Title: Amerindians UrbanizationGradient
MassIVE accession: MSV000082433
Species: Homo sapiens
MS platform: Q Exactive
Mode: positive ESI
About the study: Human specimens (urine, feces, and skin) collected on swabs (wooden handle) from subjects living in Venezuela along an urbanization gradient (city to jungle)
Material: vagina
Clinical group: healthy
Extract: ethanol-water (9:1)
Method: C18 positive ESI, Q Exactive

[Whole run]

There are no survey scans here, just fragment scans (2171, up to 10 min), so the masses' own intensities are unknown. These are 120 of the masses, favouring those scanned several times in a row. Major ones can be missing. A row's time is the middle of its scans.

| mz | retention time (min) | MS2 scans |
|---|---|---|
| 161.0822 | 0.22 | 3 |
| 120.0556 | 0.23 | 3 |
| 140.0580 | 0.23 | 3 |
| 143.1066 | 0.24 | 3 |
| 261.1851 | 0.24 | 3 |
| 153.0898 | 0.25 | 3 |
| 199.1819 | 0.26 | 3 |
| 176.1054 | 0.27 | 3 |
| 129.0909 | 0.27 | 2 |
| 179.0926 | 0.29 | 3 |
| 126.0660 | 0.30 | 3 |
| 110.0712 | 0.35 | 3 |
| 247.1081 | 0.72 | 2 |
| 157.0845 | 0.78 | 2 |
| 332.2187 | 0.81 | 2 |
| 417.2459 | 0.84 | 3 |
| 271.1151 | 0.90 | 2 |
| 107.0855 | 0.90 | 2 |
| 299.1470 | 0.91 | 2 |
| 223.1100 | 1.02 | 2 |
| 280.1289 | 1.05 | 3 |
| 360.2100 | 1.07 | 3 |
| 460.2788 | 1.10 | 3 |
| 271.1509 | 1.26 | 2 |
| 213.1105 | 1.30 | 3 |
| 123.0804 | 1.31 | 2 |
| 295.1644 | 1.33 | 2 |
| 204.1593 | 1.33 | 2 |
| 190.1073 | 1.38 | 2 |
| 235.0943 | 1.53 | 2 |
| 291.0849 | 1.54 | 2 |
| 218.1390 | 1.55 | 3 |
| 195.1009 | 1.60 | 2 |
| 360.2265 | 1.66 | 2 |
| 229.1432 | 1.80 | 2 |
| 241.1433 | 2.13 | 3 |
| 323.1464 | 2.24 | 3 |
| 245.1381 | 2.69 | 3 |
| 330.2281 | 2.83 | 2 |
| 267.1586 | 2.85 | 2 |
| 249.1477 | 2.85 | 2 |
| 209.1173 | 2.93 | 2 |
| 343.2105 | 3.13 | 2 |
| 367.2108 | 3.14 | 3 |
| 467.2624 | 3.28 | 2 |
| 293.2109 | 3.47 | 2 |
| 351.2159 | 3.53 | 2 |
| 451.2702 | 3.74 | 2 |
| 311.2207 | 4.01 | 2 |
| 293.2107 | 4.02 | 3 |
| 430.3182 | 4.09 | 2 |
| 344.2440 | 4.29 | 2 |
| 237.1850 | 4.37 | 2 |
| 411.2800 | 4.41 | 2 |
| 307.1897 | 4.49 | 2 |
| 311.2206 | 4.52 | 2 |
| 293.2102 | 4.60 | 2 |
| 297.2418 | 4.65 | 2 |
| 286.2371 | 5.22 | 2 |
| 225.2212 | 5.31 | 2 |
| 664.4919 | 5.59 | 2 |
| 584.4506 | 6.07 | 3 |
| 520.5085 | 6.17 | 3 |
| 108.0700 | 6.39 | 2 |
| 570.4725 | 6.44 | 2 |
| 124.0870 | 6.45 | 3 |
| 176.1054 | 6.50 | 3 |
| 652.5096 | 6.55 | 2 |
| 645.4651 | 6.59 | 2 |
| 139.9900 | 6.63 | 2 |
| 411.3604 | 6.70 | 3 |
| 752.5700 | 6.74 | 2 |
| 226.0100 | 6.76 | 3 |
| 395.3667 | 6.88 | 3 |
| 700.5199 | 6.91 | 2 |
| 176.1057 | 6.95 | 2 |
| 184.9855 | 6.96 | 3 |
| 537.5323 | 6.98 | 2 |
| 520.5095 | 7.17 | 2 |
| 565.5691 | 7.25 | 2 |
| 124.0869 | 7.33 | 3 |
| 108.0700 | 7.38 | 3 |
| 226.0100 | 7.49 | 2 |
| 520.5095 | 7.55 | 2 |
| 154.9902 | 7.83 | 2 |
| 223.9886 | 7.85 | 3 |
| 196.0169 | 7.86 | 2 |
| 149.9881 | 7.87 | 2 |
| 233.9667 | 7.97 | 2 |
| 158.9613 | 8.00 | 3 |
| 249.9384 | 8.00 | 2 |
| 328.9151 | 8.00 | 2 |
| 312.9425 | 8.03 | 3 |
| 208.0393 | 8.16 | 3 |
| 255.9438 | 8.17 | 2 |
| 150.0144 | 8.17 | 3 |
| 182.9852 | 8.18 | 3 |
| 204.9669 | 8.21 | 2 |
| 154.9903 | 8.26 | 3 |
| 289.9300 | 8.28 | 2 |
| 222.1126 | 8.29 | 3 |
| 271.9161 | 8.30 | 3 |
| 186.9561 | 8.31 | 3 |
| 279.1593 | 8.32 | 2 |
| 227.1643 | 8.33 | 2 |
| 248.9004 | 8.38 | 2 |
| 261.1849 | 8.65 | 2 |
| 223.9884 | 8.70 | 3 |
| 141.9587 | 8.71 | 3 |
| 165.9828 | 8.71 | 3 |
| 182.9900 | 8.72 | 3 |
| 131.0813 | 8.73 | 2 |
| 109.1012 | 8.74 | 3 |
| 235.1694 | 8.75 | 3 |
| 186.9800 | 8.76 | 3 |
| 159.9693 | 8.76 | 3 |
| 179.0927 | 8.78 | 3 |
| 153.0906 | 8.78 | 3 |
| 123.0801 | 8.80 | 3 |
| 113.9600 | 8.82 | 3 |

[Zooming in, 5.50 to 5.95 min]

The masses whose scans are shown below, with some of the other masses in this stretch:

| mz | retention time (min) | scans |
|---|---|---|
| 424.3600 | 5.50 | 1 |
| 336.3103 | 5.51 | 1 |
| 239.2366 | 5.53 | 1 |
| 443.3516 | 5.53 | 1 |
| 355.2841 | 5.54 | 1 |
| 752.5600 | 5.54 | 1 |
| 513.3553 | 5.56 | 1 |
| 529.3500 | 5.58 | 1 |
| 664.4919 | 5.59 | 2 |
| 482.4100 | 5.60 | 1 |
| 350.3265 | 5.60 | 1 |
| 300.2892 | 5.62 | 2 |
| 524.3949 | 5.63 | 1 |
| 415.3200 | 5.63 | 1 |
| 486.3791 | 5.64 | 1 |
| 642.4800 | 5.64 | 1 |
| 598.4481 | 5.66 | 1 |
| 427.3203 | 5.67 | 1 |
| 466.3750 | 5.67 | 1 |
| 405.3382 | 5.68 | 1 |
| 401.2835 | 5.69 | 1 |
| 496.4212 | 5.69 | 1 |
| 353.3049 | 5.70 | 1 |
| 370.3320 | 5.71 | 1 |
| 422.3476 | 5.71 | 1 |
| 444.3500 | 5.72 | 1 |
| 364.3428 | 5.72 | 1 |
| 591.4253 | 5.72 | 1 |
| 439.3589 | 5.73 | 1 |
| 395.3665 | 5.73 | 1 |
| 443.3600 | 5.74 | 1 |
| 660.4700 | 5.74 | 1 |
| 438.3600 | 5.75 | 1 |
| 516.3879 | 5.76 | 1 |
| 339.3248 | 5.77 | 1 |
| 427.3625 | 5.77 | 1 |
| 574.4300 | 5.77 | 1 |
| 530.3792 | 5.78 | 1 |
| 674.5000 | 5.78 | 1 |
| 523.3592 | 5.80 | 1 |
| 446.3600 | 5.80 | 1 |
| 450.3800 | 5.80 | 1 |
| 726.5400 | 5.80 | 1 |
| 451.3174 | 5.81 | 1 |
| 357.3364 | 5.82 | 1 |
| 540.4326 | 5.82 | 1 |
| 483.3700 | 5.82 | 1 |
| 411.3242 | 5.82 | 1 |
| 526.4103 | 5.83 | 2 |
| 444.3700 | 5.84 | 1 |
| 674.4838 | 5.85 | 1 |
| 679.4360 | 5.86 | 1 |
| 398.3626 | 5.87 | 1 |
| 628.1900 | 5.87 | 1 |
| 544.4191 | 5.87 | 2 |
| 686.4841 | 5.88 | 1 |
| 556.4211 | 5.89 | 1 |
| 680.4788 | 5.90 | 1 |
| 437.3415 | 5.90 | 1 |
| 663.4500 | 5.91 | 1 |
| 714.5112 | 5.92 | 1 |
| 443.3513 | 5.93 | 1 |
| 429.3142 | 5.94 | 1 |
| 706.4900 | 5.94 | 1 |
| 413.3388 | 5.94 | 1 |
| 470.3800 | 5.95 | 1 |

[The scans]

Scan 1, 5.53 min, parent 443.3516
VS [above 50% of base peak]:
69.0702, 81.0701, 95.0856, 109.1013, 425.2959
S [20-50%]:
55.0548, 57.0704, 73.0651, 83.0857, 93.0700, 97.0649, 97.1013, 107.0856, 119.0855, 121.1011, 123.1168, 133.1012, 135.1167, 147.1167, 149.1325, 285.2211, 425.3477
C29H47O3+; most likely C29H46O3 as [M+H]+. No structure assigned.

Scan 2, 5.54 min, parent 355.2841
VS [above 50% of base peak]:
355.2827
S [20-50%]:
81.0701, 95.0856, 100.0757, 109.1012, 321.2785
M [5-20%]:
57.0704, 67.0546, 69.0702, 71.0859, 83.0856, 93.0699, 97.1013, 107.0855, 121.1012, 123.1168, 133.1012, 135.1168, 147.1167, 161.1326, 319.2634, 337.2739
C21H39O4+; most likely C21H38O4 as [M+H]+. No structure assigned. Likely class: Fatty Acyls.

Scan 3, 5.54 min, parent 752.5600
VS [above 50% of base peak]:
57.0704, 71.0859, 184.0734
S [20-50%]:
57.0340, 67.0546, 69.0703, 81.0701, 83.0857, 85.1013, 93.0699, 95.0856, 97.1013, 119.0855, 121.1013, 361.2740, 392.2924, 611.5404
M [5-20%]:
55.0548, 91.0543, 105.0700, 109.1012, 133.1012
Best ion formula, uncertain: C43H79NO7P+. Likely class: Glycerophospholipids.

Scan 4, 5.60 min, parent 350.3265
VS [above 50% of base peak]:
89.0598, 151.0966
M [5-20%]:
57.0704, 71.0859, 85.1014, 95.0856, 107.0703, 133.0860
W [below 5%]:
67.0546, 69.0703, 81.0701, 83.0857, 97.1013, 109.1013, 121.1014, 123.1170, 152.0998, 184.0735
[M+NH4]+ of C19H40O4; a weak lead is 2-[2-(2-tridecoxyethoxy)ethoxy]ethanol, CCCCCCCCCCCCCOCCOCCOCCO or something close to it. Likely class: Organooxygen compounds.

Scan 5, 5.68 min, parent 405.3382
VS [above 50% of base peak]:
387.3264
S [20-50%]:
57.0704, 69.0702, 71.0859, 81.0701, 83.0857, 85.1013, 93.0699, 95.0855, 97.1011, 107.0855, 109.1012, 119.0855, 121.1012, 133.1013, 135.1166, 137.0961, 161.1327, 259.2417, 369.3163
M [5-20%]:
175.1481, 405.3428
Level 4: C26H45O3+.

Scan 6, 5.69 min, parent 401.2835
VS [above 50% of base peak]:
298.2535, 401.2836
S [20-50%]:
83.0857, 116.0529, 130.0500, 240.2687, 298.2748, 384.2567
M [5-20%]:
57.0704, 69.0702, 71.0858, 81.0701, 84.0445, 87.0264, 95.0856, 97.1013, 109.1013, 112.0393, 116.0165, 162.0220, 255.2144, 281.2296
C21H41N2O3S+; most likely C21H40N2O3S as [M+H]+. No structure assigned. Likely class: Carboxylic acids and derivatives.
Possible structures for C21H40N2O3S [M+H]+ (probability): CCCCCCCCCCCCCCCC1NC(C(=O)NCC(=O)O)CS1 (in silico), p=0.19 | other, p=0.81

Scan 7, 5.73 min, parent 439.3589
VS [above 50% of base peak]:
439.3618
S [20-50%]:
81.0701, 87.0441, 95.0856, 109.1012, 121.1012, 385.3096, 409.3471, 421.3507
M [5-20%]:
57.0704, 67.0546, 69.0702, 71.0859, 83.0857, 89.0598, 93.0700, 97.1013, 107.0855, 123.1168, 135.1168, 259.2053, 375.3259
Precursor loses H2O to 421.3507, CH2O to 409.3471. By mass alone: 135.1168 C10H15+, 109.1012 C8H13+, 95.0856 C7H11+, 87.0441 C4H7O2+, 81.0701 C6H9+.

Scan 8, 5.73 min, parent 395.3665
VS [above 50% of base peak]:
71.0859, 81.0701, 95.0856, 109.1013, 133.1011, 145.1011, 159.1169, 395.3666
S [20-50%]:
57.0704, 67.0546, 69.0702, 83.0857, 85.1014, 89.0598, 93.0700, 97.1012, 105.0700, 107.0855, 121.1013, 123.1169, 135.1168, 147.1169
C29H47+; most likely C29H50O2 as [M+H-2H2O]+. No structure assigned. Likely class: Steroids and steroid derivatives.

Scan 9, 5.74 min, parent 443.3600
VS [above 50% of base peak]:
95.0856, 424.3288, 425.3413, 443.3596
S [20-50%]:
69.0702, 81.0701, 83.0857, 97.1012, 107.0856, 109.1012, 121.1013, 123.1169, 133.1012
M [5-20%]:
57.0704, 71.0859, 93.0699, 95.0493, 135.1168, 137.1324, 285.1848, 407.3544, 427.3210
By mass alone: 109.1012 C8H13+, 107.0856 C8H11+, 95.0856 C7H11+, 81.0701 C6H9+, 69.0702 C5H9+.

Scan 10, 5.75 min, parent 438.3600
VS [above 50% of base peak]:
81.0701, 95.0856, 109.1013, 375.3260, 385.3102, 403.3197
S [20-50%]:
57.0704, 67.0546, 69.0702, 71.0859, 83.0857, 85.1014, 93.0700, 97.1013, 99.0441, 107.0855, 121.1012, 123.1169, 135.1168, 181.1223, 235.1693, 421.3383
C26H48NO4+; most likely C26H44O4 as [M+NH4]+. No structure assigned. A better scan would help confirm this.

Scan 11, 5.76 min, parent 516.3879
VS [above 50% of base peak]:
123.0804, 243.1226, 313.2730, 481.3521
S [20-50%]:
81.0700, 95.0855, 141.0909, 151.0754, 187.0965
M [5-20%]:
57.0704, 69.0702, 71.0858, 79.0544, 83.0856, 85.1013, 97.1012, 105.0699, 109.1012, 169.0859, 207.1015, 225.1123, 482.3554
Best ion formula, uncertain: C28H54NO7+.

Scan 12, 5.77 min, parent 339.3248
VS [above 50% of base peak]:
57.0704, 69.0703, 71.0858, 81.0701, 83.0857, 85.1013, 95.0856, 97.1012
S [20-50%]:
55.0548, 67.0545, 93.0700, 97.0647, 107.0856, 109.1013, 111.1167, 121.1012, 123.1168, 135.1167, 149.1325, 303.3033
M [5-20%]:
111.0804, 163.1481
C22H43O2+; most likely C22H44O3 as [M+H-H2O]+. No structure assigned. Likely class: Fatty Acyls.

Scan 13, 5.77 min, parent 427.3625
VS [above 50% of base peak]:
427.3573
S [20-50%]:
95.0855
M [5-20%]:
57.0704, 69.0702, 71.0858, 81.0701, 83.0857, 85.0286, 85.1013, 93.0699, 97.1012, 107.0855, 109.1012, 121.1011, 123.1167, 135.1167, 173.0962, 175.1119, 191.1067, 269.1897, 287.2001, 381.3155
Formula candidates: C23H47N4O3+, score 0.58. If right, neutral C23H46N4O3, [M+H]+. By mass alone: 109.1012 C8H13+, 107.0855 C8H11+, 95.0855 C7H11+, 81.0701 C6H9+, 69.0702 C5H9+.

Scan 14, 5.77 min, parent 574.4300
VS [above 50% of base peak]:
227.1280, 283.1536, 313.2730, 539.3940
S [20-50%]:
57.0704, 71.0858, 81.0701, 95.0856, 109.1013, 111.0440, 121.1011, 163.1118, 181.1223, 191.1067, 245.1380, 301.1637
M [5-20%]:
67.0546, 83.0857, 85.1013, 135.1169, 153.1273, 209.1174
Best ion formula, uncertain: C31H60NO8+.

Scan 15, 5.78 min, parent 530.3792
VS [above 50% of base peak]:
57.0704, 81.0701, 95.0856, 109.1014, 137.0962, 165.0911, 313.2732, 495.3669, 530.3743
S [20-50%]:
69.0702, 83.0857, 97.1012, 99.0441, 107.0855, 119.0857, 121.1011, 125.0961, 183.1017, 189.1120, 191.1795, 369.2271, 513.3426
Formula candidates: C27H52N3O7+, score 0.13. By mass alone: 109.1014 C8H13+, 95.0856 C7H11+, 83.0857 C6H11+, 81.0701 C6H9+, 57.0704 C4H9+.

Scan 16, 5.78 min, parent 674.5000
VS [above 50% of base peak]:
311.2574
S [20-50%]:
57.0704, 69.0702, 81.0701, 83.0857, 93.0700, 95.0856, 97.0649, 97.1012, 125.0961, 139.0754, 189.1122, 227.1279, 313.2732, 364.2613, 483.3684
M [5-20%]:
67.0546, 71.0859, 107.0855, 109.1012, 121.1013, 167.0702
Formula candidates: C40H68NO7+, score 0.50. By mass alone: 97.1012 C7H13+, 95.0856 C7H11+, 93.0700 C7H9+, 83.0857 C6H11+, 81.0701 C6H9+.

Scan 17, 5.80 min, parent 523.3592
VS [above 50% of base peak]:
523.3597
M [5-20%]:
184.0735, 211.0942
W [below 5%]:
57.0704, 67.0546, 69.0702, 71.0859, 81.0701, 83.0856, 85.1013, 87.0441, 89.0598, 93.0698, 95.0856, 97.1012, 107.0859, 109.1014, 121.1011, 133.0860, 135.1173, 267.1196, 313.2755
Formula candidates: C28H52NaO7+, score 0.11. By mass alone: 95.0856 C7H11+, 89.0598 C4H9O2+, 81.0701 C6H9+, 71.0859 C5H11+, 57.0704 C4H9+.

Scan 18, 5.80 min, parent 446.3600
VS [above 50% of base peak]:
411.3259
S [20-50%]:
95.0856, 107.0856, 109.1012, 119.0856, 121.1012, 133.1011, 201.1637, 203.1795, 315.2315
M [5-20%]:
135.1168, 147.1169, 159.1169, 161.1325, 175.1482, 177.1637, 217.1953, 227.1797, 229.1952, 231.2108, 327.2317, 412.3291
Formula candidates: C28H48NO3+, score 0.29. By mass alone: 135.1168 C10H15+, 119.0856 C9H11+, 109.1012 C8H13+, 107.0856 C8H11+, 95.0856 C7H11+.

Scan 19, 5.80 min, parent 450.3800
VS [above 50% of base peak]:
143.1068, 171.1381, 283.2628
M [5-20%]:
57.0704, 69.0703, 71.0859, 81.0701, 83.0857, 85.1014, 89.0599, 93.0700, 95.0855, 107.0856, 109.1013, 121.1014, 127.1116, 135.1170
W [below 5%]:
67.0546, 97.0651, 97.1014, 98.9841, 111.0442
Best ion formula, uncertain: C24H52NO6+.
Possible structures for C24H48O6 [M+NH4]+ (probability): 2-[2-[2-(2-decoxyethoxy)ethoxy]ethoxy]ethyl hexanoate, CCCCCCCCCCOCCOCCOCCOCCOC(=O)CCCCC, p=0.38 | other, p=0.62

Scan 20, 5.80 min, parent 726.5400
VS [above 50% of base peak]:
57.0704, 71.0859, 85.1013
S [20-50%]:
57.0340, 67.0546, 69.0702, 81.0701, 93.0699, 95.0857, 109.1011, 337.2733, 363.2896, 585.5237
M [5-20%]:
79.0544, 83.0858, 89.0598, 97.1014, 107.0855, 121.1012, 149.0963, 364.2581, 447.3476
Best ion formula, uncertain: C41H77NO7P+.

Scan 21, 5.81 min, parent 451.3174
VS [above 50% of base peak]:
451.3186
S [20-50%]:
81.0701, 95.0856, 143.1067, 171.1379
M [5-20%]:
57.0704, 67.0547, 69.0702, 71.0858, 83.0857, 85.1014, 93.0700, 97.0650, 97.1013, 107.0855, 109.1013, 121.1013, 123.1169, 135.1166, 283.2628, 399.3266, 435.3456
Formula candidates: C23H48O6P+, score 0.27; C25H43N2O5+, score 0.26. By mass alone: 109.1013 C8H13+, 95.0856 C7H11+, 81.0701 C6H9+, 71.0858 C5H11+, 57.0704 C4H9+.

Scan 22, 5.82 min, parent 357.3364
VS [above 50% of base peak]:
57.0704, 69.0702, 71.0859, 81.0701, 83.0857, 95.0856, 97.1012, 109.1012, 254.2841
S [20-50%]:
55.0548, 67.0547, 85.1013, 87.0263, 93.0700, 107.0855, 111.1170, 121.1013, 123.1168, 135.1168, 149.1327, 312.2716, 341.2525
Appears at about the same time as scan 12, and together they fit one molecule, C22H44O3, as [M+H-H2O]+ there and [M+H]+ here. So this ion is probably C22H45O3+.

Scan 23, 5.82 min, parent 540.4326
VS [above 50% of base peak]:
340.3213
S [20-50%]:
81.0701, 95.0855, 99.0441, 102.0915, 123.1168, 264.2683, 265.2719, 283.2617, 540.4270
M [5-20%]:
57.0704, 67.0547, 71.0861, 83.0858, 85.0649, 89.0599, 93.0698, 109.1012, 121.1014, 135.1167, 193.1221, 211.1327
By mass alone: 123.1168 C9H15+, 109.1012 C8H13+, 95.0855 C7H11+, 81.0701 C6H9+, 57.0704 C4H9+.

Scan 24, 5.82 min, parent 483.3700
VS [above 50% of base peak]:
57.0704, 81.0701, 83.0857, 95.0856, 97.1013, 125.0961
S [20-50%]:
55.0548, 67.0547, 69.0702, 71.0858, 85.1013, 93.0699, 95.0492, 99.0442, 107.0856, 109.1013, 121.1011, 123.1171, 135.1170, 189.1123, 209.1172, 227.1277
Formula candidates: C28H51O6+, score 0.34. By mass alone: 97.1013 C7H13+, 95.0856 C7H11+, 83.0857 C6H11+, 81.0701 C6H9+, 57.0704 C4H9+.

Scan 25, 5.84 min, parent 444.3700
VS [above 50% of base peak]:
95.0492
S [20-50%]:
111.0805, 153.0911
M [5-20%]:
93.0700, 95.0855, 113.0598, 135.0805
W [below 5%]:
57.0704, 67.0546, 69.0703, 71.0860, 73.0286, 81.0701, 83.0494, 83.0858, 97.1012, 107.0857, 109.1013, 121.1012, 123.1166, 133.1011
Best ion formula, uncertain: C25H50NO5+.

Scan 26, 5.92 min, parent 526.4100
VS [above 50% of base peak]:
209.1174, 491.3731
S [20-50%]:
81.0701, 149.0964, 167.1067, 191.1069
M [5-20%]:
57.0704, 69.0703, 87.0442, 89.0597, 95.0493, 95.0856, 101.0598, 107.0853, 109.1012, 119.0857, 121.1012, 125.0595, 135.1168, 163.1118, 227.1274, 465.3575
C30H56NO6+; most likely C30H52O6 as [M+NH4]+. No structure assigned.

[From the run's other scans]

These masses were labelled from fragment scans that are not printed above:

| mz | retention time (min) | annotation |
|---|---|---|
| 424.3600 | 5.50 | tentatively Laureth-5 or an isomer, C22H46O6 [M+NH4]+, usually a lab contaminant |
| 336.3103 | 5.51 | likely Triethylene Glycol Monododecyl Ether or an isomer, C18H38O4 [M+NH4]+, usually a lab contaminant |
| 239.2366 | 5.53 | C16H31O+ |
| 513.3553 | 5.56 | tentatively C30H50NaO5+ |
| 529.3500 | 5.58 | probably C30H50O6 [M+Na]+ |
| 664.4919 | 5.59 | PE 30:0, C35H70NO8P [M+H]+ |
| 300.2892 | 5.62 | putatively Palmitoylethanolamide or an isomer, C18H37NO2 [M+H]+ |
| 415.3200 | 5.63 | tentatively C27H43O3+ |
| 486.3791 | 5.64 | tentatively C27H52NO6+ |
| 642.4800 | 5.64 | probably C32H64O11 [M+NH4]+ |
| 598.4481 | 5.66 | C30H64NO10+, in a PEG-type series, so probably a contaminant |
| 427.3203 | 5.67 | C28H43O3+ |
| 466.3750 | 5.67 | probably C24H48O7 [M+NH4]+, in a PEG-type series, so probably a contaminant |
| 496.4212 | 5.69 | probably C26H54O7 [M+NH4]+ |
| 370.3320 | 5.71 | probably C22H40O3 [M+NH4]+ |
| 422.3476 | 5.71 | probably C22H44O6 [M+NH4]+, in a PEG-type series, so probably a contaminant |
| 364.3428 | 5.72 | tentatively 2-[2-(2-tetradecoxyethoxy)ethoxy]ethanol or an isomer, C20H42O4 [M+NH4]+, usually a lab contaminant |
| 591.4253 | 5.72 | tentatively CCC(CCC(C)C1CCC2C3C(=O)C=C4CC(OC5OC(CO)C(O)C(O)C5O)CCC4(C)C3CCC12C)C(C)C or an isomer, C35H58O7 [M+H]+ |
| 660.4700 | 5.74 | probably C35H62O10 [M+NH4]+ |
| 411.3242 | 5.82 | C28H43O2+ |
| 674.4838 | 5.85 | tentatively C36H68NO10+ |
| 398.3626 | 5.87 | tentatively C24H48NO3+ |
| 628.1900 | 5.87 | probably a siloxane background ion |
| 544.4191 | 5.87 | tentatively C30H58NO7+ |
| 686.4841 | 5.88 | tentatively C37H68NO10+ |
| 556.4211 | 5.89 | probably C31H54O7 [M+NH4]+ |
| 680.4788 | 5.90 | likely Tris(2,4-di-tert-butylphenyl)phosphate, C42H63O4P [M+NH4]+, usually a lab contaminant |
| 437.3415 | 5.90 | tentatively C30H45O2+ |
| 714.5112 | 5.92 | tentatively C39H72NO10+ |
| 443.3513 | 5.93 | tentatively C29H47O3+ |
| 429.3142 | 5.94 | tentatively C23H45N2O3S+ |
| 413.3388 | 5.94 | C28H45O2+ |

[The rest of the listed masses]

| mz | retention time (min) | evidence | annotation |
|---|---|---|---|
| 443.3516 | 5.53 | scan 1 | probably C29H46O3 [M+H]+ |
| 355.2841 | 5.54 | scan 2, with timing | probably C21H38O4 [M+H]+, though it may just be [M+Na]+ of the molecule that gives 350.3265 (tentatively 2-[2-(2-tridecoxyethoxy)ethoxy]ethanol or an isomer), usually a lab contaminant |
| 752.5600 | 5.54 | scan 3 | tentatively C43H79NO7P+ |
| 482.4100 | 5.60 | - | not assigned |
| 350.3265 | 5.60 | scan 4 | tentatively 2-[2-(2-tridecoxyethoxy)ethoxy]ethanol or an isomer, C19H40O4 [M+NH4]+, usually a lab contaminant |
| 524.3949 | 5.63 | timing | probably [M+NH4]+ of the molecule that gives 529.3500 (C30H50O6) |
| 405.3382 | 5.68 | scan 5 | C26H45O3+ |
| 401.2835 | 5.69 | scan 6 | probably C21H40N2O3S [M+H]+ |
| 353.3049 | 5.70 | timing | probably [M+H]+ of the molecule that gives 370.3320 (C22H40O3) |
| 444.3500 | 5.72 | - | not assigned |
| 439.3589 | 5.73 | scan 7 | not assigned |
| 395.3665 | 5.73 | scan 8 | probably C29H50O2 [M+H-2H2O]+ |
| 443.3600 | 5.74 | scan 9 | not assigned |
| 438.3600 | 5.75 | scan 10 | probably C26H44O4 [M+NH4]+ |
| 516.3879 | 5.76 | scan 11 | tentatively C28H54NO7+ |
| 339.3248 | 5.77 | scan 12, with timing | probably [M+H-H2O]+ of the molecule that gives 357.3364 (C22H44O3) |
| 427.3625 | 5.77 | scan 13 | not assigned |
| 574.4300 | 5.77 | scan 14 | tentatively C31H60NO8+ |
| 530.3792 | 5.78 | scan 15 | not assigned |
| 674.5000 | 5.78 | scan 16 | not assigned |
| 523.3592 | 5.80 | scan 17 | not assigned |
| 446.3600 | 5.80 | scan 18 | not assigned |
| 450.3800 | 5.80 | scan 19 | tentatively C24H52NO6+ |
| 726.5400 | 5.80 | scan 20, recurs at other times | tentatively C41H77NO7P+ (perhaps background, or a peak's tail) |
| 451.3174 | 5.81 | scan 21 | not assigned |
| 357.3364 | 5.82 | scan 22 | probably C22H44O3 [M+H]+ |
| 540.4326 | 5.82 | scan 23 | not assigned |
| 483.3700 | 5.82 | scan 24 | not assigned |
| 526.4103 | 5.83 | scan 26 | probably C30H52O6 [M+NH4]+ |
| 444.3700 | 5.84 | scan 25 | tentatively C25H50NO5+ |
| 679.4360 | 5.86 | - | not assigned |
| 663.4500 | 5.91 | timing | probably [M+H]+ of the molecule that gives 680.4788 (likely Tris(2,4-di-tert-butylphenyl)phosphate), usually a lab contaminant |
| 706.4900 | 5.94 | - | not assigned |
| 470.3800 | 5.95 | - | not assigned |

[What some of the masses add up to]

- At 5.58 min, 2 masses probably come from one molecule, C30H50O6: 529.3500 [M+Na]+ and 524.3949 [M+NH4]+.
- At 5.71 min, 2 masses probably come from one molecule, C22H40O3: 370.3320 [M+NH4]+ and 353.3049 [M+H]+.
- At 5.82 min, 2 masses probably come from one molecule, C22H44O3: 357.3364 [M+H]+ and 339.3248 [M+H-H2O]+.
- At 5.90 min, 2 masses probably come from one molecule, likely Tris(2,4-di-tert-butylphenyl)phosphate (C42H63O4P), usually a lab contaminant: 680.4788 [M+NH4]+ and 663.4500 [M+H]+.